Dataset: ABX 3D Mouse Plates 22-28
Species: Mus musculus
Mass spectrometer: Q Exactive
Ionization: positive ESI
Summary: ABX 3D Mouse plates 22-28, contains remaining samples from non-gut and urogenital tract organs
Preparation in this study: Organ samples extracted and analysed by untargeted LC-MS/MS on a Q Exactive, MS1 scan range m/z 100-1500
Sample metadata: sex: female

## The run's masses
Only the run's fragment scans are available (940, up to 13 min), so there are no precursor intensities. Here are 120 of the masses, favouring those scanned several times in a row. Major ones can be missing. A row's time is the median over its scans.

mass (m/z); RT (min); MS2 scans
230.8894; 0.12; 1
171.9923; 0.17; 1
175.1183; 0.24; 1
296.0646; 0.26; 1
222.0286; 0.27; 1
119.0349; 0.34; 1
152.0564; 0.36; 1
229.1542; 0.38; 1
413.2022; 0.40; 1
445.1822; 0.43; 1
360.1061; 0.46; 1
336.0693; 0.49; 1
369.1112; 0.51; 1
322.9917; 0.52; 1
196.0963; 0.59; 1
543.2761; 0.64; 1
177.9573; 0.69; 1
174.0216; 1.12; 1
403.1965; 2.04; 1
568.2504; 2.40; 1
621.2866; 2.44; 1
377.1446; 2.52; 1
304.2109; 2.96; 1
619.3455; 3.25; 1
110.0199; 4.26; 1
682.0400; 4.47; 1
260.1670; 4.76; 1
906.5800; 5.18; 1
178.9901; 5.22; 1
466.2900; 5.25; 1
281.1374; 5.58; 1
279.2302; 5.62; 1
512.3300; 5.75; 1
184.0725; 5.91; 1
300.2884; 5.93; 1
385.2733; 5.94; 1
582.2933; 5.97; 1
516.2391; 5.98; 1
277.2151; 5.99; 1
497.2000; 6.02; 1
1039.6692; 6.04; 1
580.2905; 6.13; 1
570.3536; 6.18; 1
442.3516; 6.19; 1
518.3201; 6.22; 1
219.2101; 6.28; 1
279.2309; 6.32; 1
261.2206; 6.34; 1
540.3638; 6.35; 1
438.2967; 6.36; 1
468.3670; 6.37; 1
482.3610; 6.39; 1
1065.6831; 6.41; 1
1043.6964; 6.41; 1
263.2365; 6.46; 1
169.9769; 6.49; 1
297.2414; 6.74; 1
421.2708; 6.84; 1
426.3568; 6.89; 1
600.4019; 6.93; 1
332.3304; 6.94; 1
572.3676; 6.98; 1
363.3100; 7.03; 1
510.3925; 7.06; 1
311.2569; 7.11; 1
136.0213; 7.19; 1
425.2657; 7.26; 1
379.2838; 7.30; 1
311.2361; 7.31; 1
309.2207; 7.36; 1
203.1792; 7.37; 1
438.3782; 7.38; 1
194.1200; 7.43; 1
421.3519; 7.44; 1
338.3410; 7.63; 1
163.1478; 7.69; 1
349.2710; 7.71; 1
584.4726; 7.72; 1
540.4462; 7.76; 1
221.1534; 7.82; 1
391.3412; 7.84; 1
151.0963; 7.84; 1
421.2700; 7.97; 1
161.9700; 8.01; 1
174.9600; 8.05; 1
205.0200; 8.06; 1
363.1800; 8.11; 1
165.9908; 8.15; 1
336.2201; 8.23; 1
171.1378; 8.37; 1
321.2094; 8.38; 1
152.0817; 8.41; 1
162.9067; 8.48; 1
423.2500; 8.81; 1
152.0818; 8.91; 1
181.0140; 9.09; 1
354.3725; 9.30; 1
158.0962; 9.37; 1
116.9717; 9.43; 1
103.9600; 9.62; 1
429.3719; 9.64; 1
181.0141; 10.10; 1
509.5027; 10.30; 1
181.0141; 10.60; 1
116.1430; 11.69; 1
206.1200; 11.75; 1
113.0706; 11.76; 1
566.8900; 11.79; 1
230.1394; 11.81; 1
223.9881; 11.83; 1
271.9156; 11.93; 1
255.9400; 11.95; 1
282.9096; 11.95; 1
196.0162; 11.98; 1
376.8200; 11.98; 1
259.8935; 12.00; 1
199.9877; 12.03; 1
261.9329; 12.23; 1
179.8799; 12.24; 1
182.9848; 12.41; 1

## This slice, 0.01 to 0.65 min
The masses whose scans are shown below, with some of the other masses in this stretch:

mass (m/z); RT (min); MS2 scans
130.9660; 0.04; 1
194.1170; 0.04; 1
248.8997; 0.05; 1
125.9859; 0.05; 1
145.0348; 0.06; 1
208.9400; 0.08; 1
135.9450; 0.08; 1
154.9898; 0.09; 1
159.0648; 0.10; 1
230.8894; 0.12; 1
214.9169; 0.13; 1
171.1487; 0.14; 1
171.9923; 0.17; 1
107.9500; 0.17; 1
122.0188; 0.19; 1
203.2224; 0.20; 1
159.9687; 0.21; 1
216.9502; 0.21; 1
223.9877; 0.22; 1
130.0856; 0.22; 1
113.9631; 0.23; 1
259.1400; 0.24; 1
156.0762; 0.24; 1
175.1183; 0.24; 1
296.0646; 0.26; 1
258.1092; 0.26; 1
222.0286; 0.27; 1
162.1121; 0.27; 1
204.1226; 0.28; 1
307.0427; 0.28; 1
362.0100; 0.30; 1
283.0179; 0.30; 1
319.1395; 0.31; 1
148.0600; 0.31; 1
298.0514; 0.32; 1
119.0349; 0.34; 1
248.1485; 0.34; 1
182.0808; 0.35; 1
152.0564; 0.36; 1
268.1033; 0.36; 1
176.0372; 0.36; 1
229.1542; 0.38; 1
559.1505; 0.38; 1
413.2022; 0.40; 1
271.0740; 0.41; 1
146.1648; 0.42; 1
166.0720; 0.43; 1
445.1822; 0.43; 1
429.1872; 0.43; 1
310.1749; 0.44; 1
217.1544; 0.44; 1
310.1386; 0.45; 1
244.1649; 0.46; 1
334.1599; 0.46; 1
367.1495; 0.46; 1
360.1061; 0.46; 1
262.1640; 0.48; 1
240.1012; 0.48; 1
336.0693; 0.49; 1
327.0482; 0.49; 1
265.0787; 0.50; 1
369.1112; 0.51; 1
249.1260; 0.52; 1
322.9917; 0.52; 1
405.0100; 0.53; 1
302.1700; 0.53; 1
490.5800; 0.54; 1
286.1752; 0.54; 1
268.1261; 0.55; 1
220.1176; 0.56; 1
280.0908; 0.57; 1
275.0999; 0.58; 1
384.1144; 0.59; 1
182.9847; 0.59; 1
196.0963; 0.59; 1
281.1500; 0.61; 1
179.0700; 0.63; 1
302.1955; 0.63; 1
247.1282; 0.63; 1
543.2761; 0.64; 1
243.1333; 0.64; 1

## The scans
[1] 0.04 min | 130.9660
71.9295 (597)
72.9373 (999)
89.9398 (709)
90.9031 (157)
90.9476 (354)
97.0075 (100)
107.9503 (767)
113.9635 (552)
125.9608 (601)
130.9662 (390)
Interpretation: Probably not a sample metabolite as such: iron adduct ion, FeC2H5NO2+. Estimated probability 0.97.

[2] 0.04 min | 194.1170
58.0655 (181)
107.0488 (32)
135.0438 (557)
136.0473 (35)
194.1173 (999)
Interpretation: Tentatively (4-carboxyphenyl)methyl-trimethylazanium, C[N+](C)(C)Cc1ccc(C(=O)O)cc1 (C11H16NO2, [M]+). Estimated probability 0.58.
Candidates for C11H16NO2 [M]+, with the chance of each:
58% (4-carboxyphenyl)methyl-trimethylazanium, C[N+](C)(C)Cc1ccc(C(=O)O)cc1
6% (3-carboxyphenyl)methyl-trimethylazanium, C[N+](C)(C)Cc1cccc(C(=O)O)c1
36% not listed
Peak assignments:
194.1173 = C11H16NO2+ (precursor)
135.0438 = C8H7O2+
107.0488 = C7H7O+
58.0655 = C3H8N+

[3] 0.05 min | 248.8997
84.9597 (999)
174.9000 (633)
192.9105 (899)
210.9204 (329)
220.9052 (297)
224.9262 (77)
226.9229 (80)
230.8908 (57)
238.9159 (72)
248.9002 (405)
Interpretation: Reads as inorganic or metal-containing ion. Estimated probability 0.80.

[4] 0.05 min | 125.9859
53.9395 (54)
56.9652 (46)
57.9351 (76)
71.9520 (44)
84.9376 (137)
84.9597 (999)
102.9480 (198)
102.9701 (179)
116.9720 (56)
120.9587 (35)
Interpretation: Reads as inorganic or metal-containing ion. Estimated probability 0.80.

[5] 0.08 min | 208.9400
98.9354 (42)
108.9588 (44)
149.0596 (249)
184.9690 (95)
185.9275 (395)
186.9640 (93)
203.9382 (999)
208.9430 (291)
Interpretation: Reads as inorganic or metal-containing ion. Estimated probability 0.80.

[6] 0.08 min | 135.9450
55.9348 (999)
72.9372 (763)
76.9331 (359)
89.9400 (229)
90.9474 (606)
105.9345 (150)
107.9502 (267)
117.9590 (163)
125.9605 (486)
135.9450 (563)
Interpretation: Reads as inorganic or metal-containing ion. Estimated probability 0.80.

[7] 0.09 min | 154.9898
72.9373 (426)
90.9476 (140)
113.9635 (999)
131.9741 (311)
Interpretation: Reads as inorganic or metal-containing ion. Estimated probability 0.80.

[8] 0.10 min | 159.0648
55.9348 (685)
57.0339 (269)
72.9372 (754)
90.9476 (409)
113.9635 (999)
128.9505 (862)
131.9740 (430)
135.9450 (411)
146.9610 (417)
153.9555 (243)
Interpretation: Best ion formula, uncertain: C7H11O4+. A better scan would help confirm this. Some main peaks are unassigned, so the spectrum may be mixed.

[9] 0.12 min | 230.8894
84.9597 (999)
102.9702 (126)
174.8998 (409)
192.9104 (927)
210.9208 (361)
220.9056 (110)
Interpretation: Reads as inorganic or metal-containing ion. Estimated probability 0.80.

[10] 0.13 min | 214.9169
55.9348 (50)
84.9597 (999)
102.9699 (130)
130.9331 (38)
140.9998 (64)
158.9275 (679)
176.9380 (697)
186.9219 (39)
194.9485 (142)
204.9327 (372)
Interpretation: Reads as inorganic or metal-containing ion. Estimated probability 0.80.

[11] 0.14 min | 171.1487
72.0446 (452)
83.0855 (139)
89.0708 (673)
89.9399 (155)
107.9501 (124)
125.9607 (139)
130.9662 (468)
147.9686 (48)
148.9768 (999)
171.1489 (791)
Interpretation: Best ion formula, uncertain: C9H19N2O+.

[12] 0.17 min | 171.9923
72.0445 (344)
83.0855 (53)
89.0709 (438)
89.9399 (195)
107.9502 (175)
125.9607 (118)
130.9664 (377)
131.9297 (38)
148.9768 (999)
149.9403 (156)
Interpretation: Reads as inorganic or metal-containing ion. Estimated probability 0.80.

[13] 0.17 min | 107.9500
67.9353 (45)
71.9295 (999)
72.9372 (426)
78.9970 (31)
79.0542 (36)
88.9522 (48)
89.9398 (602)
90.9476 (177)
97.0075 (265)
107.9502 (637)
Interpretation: Reads as inorganic or metal-containing ion. Estimated probability 0.80.

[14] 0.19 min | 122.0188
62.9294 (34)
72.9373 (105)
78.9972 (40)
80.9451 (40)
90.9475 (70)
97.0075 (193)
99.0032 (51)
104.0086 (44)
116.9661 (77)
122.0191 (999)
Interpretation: Probably not a sample metabolite as such: magnesium adduct ion, MgC3H7O2Na+. A better scan would help confirm this. Estimated probability 0.71.

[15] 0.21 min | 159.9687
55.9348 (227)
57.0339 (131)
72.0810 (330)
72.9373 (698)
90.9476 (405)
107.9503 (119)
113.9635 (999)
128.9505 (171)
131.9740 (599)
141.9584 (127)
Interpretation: Reads as inorganic or metal-containing ion. Estimated probability 0.80.

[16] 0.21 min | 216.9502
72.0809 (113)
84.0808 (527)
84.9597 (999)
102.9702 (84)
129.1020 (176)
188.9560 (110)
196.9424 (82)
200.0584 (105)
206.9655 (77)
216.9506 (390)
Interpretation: Reads as inorganic or metal-containing ion. Estimated probability 0.80.

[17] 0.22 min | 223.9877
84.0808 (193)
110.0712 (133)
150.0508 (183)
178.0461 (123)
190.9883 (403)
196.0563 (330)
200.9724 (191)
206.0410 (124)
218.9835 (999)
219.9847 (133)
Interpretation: Reads as inorganic or metal-containing ion. A better scan would help confirm this. Estimated probability 0.77.

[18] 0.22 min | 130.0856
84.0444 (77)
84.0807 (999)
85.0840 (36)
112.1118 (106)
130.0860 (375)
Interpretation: Tentatively Pipecolic acid, O=C(O)C1CCCCN1 (C6H11NO2, [M+H]+). Estimated probability 0.68. Class: Carboxylic acids and derivatives.
Candidates for C6H11NO2 [M+H]+, with the chance of each:
68% Pipecolic acid, O=C(O)C1CCCCN1
32% not listed
Peak assignments:
130.0860 = C6H12NO2+ (precursor)
84.0807 = C5H10N+
84.0444 = C4H6NO+

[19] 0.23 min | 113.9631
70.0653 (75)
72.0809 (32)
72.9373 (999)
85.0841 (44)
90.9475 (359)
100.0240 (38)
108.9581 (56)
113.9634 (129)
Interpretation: Probably not a sample metabolite as such: iron adduct ion, FeC2H4NO+. Estimated probability 0.97.

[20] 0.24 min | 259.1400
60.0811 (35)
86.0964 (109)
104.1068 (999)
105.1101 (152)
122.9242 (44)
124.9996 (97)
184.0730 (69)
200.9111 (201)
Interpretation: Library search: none. No formula scored well. Small ions: 104.1068 C5H14NO+, 86.0964 C5H12N+. Often a marker: 104.1068 (choline); isomers are possible.

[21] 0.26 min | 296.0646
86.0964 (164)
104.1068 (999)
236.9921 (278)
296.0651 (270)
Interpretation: [M+K]+ of C8H20NO6P, probably Glycero-3-phosphocholine, C[N+](C)(C)CCOP(=O)([O-])OCC(O)CO. Estimated probability 0.87.
Candidates for C8H20NO6P [M+K]+, with the chance of each:
87% Glycero-3-phosphocholine, C[N+](C)(C)CCOP(=O)([O-])OCC(O)CO
13% not listed
Peak assignments:
296.0651 = C8H20KNO6P+ (precursor)
236.9921 = C5H11KO6P+
104.1068 = C5H14NO+ choline
86.0964 = C5H12N+

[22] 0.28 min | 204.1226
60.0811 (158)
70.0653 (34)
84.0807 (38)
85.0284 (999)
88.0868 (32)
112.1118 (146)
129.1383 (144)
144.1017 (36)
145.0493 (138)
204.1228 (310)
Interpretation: Tentatively Acetylcarnitine, CC(=O)OC(CC(=O)O)C[N+](C)(C)C or a related isomer (C9H18NO4, [M]+). Estimated probability 0.70.
Peak assignments:
204.1228 = C9H18NO4+ (precursor)
145.0493 = C6H9O4+
112.1118 = C7H14N+
85.0284 = C4H5O2+
60.0811 = C3H10N+

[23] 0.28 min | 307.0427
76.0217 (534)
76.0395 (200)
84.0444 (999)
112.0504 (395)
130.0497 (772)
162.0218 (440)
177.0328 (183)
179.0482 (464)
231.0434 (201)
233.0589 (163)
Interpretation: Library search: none. No formula scored well. Small ions: 130.0497 C5H8NO3+, 112.0504 C4H6N3O+, 84.0444 C4H6NO+, 76.0395 C2H6NO2+. Often a marker: 84.0444 (glutamate or glutamine fragment); isomers are possible.

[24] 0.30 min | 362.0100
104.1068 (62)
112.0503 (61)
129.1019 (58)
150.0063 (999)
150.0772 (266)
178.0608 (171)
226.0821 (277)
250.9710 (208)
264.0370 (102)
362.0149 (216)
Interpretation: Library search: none. Formula candidates: C11H12N3O7S2+, score 0.61. If right, neutral C11H11N3O7S2, [M+H]+. Under C11H12N3O7S2+: fragment formulas: 226.0821 C9H12N3O4+, 178.0608 C8H8N3O2+, 112.0503 C4H6N3O+.

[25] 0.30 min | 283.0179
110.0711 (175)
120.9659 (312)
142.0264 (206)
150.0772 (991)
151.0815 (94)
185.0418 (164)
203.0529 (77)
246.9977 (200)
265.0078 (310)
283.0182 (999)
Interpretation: C6H13NaO9P+; most likely C6H13O9P as [M+Na]+. No structure assigned.

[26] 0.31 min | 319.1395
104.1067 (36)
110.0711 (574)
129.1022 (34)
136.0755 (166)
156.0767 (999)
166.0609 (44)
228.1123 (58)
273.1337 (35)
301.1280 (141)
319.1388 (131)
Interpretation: [M+H]+ of C15H18N4O4; probably YH dipeptide, NC(Cc1ccc(O)cc1)C(=O)NC(Cc1cnc[nH]1)C(=O)O or a near isomer. Estimated probability 0.75. Class: Carboxylic acids and derivatives.
Peak assignments:
319.1388 = C15H19N4O4+ (precursor)
301.1280 = C15H17N4O3+
228.1123 = C13H14N3O+
166.0609 = C7H8N3O2+
156.0767 = C6H10N3O2+
136.0755 = C8H10NO+
110.0711 = C5H8N3+

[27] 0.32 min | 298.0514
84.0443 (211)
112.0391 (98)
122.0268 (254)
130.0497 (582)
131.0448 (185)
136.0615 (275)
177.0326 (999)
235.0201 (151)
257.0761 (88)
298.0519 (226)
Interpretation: [M+H]+ of C8H15N3O5S2; probably Cystinylglycine, NC(CSSCC(N)C(=O)NCC(=O)O)C(=O)O or a near isomer. Estimated probability 0.81.
Peak assignments:
298.0519 = C8H16N3O5S2+ (precursor)
235.0201 = C7H11N2O3S2+
177.0326 = C5H9N2O3S+
131.0448 = C4H7N2O3+
130.0497 = C5H8NO3+
122.0268 = C3H8NO2S+
112.0391 = C5H6NO2+
84.0443 = C4H6NO+

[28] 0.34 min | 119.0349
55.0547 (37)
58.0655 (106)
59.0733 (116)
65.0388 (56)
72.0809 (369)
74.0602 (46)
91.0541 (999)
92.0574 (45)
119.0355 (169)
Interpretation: The ion is C5H3N4+. Another ion of the same compound would help confirm this.

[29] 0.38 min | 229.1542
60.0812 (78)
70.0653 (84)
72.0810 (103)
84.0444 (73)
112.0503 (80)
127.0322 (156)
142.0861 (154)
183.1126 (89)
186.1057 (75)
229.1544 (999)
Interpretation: The ion is C11H21N2O3+. Estimated probability 0.97. Class: Carboxylic acids and derivatives.
Peak assignments:
229.1544 = C11H21N2O3+ (precursor)
183.1126 = C9H15N2O2+
142.0861 = C7H12NO2+
84.0444 = C4H6NO+
72.0810 = C4H10N+
70.0653 = C4H8N+
60.0812 = C3H10N+

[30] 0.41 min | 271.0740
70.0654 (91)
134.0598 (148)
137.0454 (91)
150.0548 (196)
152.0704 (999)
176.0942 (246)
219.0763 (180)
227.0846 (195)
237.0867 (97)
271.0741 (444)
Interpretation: Tentatively Cc1ncc(CO)c(C2NC(C(=O)O)CS2)c1O (C11H14N2O4S, [M+H]+). Estimated probability 0.54.
Candidates for C11H14N2O4S [M+H]+, with the chance of each:
54% Cc1ncc(CO)c(C2NC(C(=O)O)CS2)c1O
7% Cc1ncc(CO)c(C=NC(CS)C(=O)O)c1O (in silico)
39% not listed
Peak assignments:
271.0741 = C11H15N2O4S+ (precursor)
237.0867 = C11H13N2O4+
227.0846 = C10H15N2O2S+
219.0763 = C11H11N2O3+
176.0942 = C10H12N2O+•
152.0704 = C8H10NO2+
150.0548 = C8H8NO2+
134.0598 = C8H8NO+
70.0654 = C4H8N+

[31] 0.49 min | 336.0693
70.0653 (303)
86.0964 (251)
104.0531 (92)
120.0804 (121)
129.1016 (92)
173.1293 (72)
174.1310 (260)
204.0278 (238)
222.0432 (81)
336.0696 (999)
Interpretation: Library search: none. No formula scored well. Losses from the precursor: C5H8O4 to 204.0278. Small ions: 120.0804 C8H10N+, 86.0964 C5H12N+, 70.0653 C4H8N+. Often a marker: 120.0804 (phenylalanine immonium), 86.0964 (leucine or isoleucine immonium), 70.0653 (proline immonium); isomers are possible.

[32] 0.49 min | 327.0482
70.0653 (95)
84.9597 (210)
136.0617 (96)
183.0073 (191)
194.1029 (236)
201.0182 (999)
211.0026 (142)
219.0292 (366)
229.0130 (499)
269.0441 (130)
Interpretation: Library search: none. Formula candidates: C12H12ClN4O5+, score 0.16. Small ions: 70.0653 C4H8N+.

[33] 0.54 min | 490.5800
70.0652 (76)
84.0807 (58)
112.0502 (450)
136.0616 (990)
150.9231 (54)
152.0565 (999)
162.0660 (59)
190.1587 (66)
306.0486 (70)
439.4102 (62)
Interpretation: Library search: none. No formula scored well. Small ions: 136.0616 C5H6N5+, 112.0502 C4H6N3O+, 84.0807 C5H10N+, 70.0652 C4H8N+. Often a marker: 136.0616 (protonated adenine); isomers are possible.

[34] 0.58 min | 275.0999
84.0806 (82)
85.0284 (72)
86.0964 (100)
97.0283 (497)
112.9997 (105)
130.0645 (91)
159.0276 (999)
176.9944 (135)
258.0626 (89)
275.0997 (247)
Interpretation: Best ion formula, uncertain: C12H16N2NaO4+. Another ion of the same compound would help confirm this.

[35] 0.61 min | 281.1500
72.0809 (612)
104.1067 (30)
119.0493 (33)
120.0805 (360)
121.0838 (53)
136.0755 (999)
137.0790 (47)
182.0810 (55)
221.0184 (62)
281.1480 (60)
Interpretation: [M+H]+ of C14H20N2O4; probably Val-Tyr, CC(C)C(N)C(=O)NC(Cc1ccc(O)cc1)C(=O)O or a near isomer. Estimated probability 0.84. Class: Carboxylic acids and derivatives.
Peak assignments:
281.1480 = C14H21N2O4+ (precursor)
182.0810 = C9H12NO3+
136.0755 = C8H10NO+
120.0805 = C8H10N+
72.0809 = C4H10N+

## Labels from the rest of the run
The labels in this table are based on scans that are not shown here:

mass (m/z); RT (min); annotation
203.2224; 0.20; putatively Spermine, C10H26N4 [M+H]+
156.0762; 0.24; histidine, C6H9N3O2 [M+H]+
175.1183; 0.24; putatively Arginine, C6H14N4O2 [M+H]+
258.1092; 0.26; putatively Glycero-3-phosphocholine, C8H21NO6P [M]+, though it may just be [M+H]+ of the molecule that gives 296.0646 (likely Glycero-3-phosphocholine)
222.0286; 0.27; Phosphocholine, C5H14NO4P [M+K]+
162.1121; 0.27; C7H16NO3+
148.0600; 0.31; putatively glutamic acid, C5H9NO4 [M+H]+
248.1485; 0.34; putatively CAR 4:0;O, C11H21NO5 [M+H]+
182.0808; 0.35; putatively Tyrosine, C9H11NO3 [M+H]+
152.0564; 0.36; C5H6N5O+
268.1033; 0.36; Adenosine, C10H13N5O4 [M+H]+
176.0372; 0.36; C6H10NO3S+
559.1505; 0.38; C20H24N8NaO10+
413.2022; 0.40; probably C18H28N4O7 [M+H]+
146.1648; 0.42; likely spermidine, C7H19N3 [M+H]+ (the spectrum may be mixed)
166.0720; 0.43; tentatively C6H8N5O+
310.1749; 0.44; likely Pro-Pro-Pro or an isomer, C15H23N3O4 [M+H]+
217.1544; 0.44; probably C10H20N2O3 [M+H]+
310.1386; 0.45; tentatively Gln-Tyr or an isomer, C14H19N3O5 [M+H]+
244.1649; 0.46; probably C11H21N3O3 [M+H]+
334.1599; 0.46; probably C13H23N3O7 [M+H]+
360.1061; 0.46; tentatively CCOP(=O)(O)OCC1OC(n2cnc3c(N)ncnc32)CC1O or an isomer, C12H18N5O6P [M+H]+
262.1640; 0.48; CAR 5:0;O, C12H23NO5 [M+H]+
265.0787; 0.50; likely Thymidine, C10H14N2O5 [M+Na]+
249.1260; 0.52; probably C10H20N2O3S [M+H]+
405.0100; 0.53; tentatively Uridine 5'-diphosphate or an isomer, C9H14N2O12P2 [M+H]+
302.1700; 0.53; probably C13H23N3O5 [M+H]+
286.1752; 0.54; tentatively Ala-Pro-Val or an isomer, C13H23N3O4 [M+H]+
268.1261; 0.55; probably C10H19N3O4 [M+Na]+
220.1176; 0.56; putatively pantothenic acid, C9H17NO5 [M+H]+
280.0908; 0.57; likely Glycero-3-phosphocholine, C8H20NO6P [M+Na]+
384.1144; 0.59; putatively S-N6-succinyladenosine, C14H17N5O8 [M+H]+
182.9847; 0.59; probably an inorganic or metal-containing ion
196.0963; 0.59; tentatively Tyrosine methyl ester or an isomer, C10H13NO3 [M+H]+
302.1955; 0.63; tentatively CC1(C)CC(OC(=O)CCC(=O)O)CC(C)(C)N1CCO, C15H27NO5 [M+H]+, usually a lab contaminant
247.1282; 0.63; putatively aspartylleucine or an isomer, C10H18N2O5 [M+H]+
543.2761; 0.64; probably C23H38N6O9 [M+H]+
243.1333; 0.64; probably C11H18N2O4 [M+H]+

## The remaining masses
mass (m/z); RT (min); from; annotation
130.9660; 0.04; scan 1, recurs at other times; probably an iron adduct ion (perhaps background, or a peak's tail)
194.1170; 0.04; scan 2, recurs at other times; tentatively (4-carboxyphenyl)methyl-trimethylazanium, C11H16NO2 [M]+, usually a lab contaminant (perhaps background, or a peak's tail)
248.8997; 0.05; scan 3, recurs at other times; probably an inorganic or metal-containing ion (perhaps background, or a peak's tail)
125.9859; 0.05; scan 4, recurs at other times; probably an inorganic or metal-containing ion (perhaps background, or a peak's tail)
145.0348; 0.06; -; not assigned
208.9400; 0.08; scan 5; probably an inorganic or metal-containing ion
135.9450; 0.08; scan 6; probably an inorganic or metal-containing ion
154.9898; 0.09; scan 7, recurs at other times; probably an inorganic or metal-containing ion (perhaps background, or a peak's tail)
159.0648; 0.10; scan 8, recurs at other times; tentatively C7H11O4+ (the spectrum may be mixed) (perhaps background, or a peak's tail)
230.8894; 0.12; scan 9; probably an inorganic or metal-containing ion
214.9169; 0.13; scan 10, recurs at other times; probably an inorganic or metal-containing ion (perhaps background, or a peak's tail)
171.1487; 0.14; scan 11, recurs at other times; tentatively C9H19N2O+ (perhaps background, or a peak's tail)
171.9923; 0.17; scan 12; probably an inorganic or metal-containing ion
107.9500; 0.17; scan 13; probably an inorganic or metal-containing ion
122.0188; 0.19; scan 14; probably a magnesium adduct ion
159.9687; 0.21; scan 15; probably an inorganic or metal-containing ion
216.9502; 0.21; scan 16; probably an inorganic or metal-containing ion
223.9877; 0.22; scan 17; probably an inorganic or metal-containing ion
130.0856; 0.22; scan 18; tentatively Pipecolic acid, C6H11NO2 [M+H]+
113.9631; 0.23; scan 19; probably an iron adduct ion
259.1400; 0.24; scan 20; not assigned
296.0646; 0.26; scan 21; likely Glycero-3-phosphocholine, C8H20NO6P [M+K]+
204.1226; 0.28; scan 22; tentatively Acetylcarnitine or an isomer, C9H18NO4 [M]+
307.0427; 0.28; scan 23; not assigned
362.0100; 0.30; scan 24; not assigned
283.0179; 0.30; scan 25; probably C6H13O9P [M+Na]+
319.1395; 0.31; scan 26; likely YH dipeptide or an isomer, C15H18N4O4 [M+H]+
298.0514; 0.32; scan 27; likely Cystinylglycine or an isomer, C8H15N3O5S2 [M+H]+
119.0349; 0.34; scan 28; probably C5H3N4+
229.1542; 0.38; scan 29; C11H21N2O3+
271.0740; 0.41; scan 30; tentatively Cc1ncc(CO)c(C2NC(C(=O)O)CS2)c1O, C11H14N2O4S [M+H]+
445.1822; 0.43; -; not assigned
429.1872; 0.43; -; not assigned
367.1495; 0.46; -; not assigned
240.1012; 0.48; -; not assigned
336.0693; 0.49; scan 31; not assigned
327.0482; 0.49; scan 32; not assigned
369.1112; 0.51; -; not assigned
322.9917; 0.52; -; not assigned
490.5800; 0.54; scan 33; not assigned
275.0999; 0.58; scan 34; tentatively C12H16N2NaO4+
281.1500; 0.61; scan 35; likely Val-Tyr or an isomer, C14H20N2O4 [M+H]+
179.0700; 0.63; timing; probably [M+H-NH3]+ of the molecule that gives 196.0963 (tentatively Tyrosine methyl ester or an isomer)

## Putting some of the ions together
- At 0.59 min, 2 masses probably come from one molecule, tentatively Tyrosine methyl ester or an isomer (C10H13NO3): 196.0963 [M+H]+ and 179.0700 [M+H-NH3]+.